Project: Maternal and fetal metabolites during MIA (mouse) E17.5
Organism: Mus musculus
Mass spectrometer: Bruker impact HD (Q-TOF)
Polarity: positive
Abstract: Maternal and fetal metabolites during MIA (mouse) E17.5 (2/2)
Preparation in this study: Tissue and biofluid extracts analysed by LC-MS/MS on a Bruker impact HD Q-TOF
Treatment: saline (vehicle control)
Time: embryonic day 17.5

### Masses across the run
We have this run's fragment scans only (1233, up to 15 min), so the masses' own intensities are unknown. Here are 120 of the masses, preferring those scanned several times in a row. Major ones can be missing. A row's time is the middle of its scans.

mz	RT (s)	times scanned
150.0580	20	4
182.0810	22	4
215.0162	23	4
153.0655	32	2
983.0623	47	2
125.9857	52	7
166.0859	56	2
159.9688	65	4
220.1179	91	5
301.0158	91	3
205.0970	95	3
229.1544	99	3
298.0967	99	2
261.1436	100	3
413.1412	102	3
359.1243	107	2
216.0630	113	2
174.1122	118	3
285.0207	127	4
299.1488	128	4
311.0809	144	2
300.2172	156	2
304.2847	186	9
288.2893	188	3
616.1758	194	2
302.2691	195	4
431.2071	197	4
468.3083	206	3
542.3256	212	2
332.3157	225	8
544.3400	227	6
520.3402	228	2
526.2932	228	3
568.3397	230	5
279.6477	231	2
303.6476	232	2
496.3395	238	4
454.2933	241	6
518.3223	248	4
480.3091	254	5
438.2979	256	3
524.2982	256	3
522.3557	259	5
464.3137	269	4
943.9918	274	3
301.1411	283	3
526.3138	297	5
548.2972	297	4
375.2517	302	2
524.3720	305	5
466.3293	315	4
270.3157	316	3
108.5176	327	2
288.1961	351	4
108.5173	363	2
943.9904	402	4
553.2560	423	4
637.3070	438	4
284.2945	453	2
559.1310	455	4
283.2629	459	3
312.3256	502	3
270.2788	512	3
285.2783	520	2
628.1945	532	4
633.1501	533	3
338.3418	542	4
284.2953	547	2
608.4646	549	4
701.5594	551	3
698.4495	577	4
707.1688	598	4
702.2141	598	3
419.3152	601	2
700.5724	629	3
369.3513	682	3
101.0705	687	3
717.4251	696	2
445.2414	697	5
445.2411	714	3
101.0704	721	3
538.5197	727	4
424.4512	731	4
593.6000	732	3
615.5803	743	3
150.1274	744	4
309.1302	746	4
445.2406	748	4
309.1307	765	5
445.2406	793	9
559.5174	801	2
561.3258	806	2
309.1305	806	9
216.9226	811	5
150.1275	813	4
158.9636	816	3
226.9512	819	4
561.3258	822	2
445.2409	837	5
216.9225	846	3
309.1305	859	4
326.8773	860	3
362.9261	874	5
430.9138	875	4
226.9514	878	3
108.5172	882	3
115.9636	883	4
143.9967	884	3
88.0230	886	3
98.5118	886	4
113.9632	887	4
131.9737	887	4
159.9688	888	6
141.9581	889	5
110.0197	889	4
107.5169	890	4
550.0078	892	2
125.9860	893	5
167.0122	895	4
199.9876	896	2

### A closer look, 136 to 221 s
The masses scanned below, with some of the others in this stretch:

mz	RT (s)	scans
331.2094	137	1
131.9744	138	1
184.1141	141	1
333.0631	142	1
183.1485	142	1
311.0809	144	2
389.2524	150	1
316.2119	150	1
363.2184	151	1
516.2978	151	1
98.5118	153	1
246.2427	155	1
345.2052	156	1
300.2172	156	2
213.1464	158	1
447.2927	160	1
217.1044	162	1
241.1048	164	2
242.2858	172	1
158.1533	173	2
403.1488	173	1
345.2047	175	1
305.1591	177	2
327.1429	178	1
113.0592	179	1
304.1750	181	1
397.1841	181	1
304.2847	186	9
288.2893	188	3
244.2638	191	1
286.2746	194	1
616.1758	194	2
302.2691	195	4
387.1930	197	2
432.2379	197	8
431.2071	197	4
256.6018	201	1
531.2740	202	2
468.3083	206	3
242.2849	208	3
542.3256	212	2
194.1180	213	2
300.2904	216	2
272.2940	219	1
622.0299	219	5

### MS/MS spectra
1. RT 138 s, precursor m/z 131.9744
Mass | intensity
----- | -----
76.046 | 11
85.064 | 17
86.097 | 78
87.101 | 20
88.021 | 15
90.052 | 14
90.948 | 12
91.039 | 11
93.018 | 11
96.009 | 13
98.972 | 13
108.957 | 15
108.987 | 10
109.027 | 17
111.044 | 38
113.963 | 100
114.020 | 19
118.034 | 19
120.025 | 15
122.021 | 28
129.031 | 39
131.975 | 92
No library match. Formula: undetermined. Losses from the precursor: H2O to 113.963.

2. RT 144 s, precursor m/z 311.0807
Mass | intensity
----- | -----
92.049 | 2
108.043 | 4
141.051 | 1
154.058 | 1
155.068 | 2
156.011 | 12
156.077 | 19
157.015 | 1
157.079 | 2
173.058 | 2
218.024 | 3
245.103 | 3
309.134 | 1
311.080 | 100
Neutral formula C12H14N4O4S ([M+H]+); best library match Sulfadimethoxine, SMILES COc1cc(NS(=O)(=O)c2ccc(N)cc2)nc(OC)n1. Ambiguous: Sulfadoxine (COc1ncnc(NS(=O)(=O)c2ccc(N)cc2)c1OC) fits too.

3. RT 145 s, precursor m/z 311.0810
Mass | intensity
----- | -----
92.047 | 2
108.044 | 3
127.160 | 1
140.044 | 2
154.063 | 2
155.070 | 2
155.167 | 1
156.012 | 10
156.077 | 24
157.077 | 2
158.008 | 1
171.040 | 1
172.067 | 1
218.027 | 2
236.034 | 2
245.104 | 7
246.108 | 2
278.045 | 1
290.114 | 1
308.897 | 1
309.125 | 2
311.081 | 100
[M+H]+ of C12H14N4O4S. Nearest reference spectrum Sulfadimethoxine, COc1cc(NS(=O)(=O)c2ccc(N)cc2)nc(OC)n1; the fit is partial, so an isomer is as likely. Ambiguous: Sulfadoxine (COc1ncnc(NS(=O)(=O)c2ccc(N)cc2)c1OC) fits too. Belongs to Benzene and substituted derivatives.

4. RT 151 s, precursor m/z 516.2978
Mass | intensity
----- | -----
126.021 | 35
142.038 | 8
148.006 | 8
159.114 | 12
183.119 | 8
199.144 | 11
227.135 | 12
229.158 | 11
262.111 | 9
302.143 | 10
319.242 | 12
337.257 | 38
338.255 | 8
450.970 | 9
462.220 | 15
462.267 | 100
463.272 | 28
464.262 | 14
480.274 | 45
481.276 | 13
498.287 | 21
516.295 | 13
Likely formula C26H45NO7S ([M+H]+, ion C26H46NO7S+). Estimated probability 0.91. Likely class: Steroids and steroid derivatives.
Candidates for C26H45NO7S [M+H]+, with the chance of each: 0.09 taurohyocholic acid, CC(CCC(=O)NCCS(=O)(=O)O)C1CCC2C3C(O)C(O)C4CC(O)CCC4(C)C3CCC12C | 0.05 Taurocholic acid, CC(CCC(=O)NCCS(=O)(=O)O)C1CCC2C3C(O)CC4CC(O)CCC4(C)C3CC(O)C12C | 0.03 CC(CCC(=O)NCCS(=O)(=O)O)C1CCC2C3(O)CCC4CC(O)CCC4(C)C3CC(O)C12C | 0.83 none of these

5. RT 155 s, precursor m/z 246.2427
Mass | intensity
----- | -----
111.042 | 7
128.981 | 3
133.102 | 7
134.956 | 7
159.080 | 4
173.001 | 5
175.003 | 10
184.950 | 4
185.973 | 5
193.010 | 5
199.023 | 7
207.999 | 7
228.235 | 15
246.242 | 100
Best ion formula, uncertain: C14H32NO2+. This scan alone may not settle the call.

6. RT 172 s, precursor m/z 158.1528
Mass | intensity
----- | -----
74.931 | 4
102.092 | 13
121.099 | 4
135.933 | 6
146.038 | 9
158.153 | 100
Best ion formula, uncertain: C9H20NO+. This scan alone may not settle the call.

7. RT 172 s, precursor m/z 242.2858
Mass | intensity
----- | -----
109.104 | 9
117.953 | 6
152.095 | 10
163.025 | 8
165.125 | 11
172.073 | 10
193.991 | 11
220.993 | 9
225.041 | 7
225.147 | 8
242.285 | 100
Best ion formula, uncertain: C16H36N+. This scan alone may not settle the call.

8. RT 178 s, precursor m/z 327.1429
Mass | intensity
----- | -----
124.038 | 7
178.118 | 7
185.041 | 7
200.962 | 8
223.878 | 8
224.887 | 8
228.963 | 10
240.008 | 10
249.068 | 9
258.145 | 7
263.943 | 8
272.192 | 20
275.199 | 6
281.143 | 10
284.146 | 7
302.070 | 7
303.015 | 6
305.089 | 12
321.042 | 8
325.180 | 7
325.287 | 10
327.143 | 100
Best ion formula, uncertain: C14H24NaO7+. This ion alone may not settle the call.

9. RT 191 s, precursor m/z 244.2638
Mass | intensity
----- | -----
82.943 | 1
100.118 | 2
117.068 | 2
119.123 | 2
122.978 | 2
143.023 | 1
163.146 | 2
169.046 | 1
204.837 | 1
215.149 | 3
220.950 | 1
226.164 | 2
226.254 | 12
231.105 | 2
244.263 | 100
Ion formula C15H34NO+; adduct and structure open.

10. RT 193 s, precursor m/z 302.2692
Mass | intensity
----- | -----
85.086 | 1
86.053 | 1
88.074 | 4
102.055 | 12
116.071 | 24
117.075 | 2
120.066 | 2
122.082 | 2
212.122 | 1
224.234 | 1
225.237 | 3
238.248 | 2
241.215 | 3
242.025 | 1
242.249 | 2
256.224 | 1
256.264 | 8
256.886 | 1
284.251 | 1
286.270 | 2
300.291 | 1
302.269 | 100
Assigned ions: 256.264 C16H34NO+, 242.249 C15H32NO+, 241.215 C15H29O2+, 122.082 C4H12NO3+, 116.071 C5H10NO2+, 102.055 C4H8NO2+. Ion formula C17H36NO3+; adduct and structure open. Estimated probability 0.90.

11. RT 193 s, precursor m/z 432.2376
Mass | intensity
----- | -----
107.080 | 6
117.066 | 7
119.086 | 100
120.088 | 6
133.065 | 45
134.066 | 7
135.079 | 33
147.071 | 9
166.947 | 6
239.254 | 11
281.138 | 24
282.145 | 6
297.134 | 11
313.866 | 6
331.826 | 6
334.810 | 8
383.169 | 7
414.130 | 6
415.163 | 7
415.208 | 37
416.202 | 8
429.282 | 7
Assigned product ions: 415.208 C24H31O6+, 133.065 C9H9O+, 119.086 C9H11+. Ion formula C24H34NO6+; adduct and structure open. Estimated probability 0.91.

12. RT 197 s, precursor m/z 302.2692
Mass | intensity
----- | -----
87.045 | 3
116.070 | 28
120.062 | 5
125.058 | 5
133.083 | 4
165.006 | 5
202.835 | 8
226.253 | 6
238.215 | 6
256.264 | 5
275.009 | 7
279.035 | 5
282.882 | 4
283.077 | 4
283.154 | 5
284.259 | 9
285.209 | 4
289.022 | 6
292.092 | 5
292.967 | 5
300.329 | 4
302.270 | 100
Likely formula C17H35NO3 ([M+H]+, ion C17H36NO3+).

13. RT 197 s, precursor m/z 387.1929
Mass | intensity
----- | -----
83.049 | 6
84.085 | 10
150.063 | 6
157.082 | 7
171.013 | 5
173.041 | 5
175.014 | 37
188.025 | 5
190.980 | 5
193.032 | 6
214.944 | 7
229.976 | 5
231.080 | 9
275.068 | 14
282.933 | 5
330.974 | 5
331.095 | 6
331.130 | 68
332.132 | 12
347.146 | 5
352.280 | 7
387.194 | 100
Assigned product ions: 331.130 C17H19N2O5+, 275.068 C13H11N2O5+, 83.049 C5H7O+. Best ion formula, uncertain: C21H27N2O5+. Estimated probability 0.64.

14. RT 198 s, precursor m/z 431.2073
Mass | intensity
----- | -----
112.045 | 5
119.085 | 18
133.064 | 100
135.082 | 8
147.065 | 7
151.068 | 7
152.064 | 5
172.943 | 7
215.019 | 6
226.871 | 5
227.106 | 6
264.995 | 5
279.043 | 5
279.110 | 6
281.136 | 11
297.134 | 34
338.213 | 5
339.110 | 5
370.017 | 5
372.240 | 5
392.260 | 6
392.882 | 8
Best ion formula, uncertain: C24H31O7+. Estimated probability 0.55.

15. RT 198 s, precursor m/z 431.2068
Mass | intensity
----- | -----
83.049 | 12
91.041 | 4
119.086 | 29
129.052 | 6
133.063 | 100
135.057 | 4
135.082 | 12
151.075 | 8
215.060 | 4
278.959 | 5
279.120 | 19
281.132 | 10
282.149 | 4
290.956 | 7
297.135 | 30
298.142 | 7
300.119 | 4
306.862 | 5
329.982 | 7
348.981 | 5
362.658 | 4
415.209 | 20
Best ion formula, uncertain: C24H31O7+.

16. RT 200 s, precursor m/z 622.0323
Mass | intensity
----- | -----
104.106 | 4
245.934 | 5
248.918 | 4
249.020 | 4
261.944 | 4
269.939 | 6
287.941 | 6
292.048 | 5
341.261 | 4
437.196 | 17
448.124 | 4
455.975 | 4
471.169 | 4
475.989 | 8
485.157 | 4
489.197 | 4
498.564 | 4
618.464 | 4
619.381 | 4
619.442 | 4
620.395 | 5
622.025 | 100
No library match. Formula: undetermined. Fragments with one fitting formula: 104.106 C5H14NO+. Possible markers: 104.106 (choline).

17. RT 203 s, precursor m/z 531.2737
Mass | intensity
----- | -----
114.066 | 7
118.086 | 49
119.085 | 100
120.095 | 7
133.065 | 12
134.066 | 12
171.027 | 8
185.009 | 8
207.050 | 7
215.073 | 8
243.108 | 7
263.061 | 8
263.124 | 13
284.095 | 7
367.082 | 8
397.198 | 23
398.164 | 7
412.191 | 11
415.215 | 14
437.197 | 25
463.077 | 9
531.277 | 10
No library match. Formula: undetermined. Fragments with one fitting formula: 118.086 C5H12NO2+.

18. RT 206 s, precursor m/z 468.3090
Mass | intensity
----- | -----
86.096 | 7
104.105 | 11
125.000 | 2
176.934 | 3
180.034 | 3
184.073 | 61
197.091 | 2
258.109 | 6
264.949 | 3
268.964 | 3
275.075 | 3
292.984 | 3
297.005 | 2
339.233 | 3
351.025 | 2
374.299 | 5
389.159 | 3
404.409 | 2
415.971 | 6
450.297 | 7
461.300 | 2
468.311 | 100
Ion formula C22H47NO7P+; adduct and structure open. Estimated probability 0.99.

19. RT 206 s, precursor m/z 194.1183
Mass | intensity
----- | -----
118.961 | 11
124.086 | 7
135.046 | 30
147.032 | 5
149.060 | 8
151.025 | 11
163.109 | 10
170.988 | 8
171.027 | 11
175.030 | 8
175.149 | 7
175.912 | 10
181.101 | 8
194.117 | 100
Best ion formula, uncertain: C11H16NO2+. This scan alone may not settle the call.

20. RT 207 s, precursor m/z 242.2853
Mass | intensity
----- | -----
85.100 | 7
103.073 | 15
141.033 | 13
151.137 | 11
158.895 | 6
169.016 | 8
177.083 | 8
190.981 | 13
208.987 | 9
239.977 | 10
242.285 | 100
Best ion formula, uncertain: C16H36N+.

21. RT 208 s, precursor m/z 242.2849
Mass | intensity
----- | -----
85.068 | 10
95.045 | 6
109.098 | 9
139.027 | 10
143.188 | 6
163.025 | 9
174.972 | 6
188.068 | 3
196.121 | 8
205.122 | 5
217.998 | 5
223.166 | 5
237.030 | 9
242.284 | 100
Best ion formula, uncertain: C16H36N+. This scan alone may not settle the call.

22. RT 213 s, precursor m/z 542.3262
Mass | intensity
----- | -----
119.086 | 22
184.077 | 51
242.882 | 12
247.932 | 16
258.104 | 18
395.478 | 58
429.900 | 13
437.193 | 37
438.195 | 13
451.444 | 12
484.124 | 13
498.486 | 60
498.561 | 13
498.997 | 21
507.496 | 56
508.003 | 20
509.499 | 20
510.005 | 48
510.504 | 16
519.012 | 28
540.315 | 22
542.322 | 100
Ion formula C28H49NO7P+; adduct and structure open. This scan alone may not settle the call. Much of the strong signal is not assigned to this ion.

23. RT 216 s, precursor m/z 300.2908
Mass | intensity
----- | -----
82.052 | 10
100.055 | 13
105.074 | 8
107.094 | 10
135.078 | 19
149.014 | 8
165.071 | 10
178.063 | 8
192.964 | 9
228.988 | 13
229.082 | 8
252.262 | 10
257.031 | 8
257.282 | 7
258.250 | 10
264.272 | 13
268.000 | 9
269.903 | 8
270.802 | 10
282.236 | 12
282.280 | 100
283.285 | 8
Ion formula C18H38NO2+; adduct and structure open. Estimated probability 0.98.

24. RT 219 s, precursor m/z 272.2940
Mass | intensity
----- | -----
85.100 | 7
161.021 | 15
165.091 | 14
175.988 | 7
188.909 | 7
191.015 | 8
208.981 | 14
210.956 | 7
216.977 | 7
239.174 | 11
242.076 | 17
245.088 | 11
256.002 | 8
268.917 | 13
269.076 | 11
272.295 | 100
Best ion formula, uncertain: C17H38NO+. May be an in-source fragment.

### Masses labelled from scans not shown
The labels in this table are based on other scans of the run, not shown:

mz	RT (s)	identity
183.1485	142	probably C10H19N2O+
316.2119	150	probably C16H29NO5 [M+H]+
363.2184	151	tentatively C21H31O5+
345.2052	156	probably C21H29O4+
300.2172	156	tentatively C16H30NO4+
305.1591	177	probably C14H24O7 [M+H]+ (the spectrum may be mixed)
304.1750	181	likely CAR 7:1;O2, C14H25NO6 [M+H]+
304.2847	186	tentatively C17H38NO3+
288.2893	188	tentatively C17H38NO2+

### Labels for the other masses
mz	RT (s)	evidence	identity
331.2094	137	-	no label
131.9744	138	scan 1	no label
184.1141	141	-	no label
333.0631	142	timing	probably [M+Na]+ of the molecule that gives 311.0809 (putatively Sulfadimethoxine or an isomer), often an added standard
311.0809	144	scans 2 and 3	putatively Sulfadimethoxine or an isomer, C12H14N4O4S [M+H]+, often an added standard
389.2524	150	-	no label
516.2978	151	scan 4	probably C26H45NO7S [M+H]+
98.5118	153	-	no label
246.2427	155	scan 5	tentatively C14H32NO2+
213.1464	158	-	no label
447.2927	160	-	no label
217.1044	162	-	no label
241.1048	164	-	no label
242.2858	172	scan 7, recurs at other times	tentatively C16H36N+ (perhaps background, or a peak's tail)
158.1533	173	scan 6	tentatively C9H20NO+
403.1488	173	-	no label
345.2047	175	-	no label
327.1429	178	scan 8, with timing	probably [M+Na]+ of the molecule that gives 305.1591 (C14H24O7)
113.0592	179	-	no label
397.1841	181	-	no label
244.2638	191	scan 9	probably C15H34NO+
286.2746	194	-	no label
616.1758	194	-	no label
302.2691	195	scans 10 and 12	probably C17H35NO3 [M+H]+
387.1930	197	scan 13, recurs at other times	tentatively C21H27N2O5+ (perhaps background, or a peak's tail)
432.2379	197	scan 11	C24H34NO6+
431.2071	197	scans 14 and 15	tentatively C24H31O7+
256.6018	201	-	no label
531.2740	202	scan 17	no label
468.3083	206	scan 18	C22H47NO7P+
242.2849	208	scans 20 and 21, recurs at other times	tentatively C16H36N+ (perhaps background, or a peak's tail)
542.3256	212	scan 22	probably C28H49NO7P+ (the spectrum may be mixed)
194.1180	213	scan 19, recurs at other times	tentatively C11H16NO2+ (perhaps background, or a peak's tail)
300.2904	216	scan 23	C18H38NO2+
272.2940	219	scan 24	tentatively C17H38NO+
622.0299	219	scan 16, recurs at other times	no label (perhaps background, or a peak's tail)

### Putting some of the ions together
- At 144 s, 2 masses probably come from one molecule, putatively Sulfadimethoxine or an isomer (C12H14N4O4S), often an added standard: 311.0809 [M+H]+ and 333.0631 [M+Na]+.
- At 177 s, 2 masses probably come from one molecule, C14H24O7: 305.1591 [M+H]+ and 327.1429 [M+Na]+.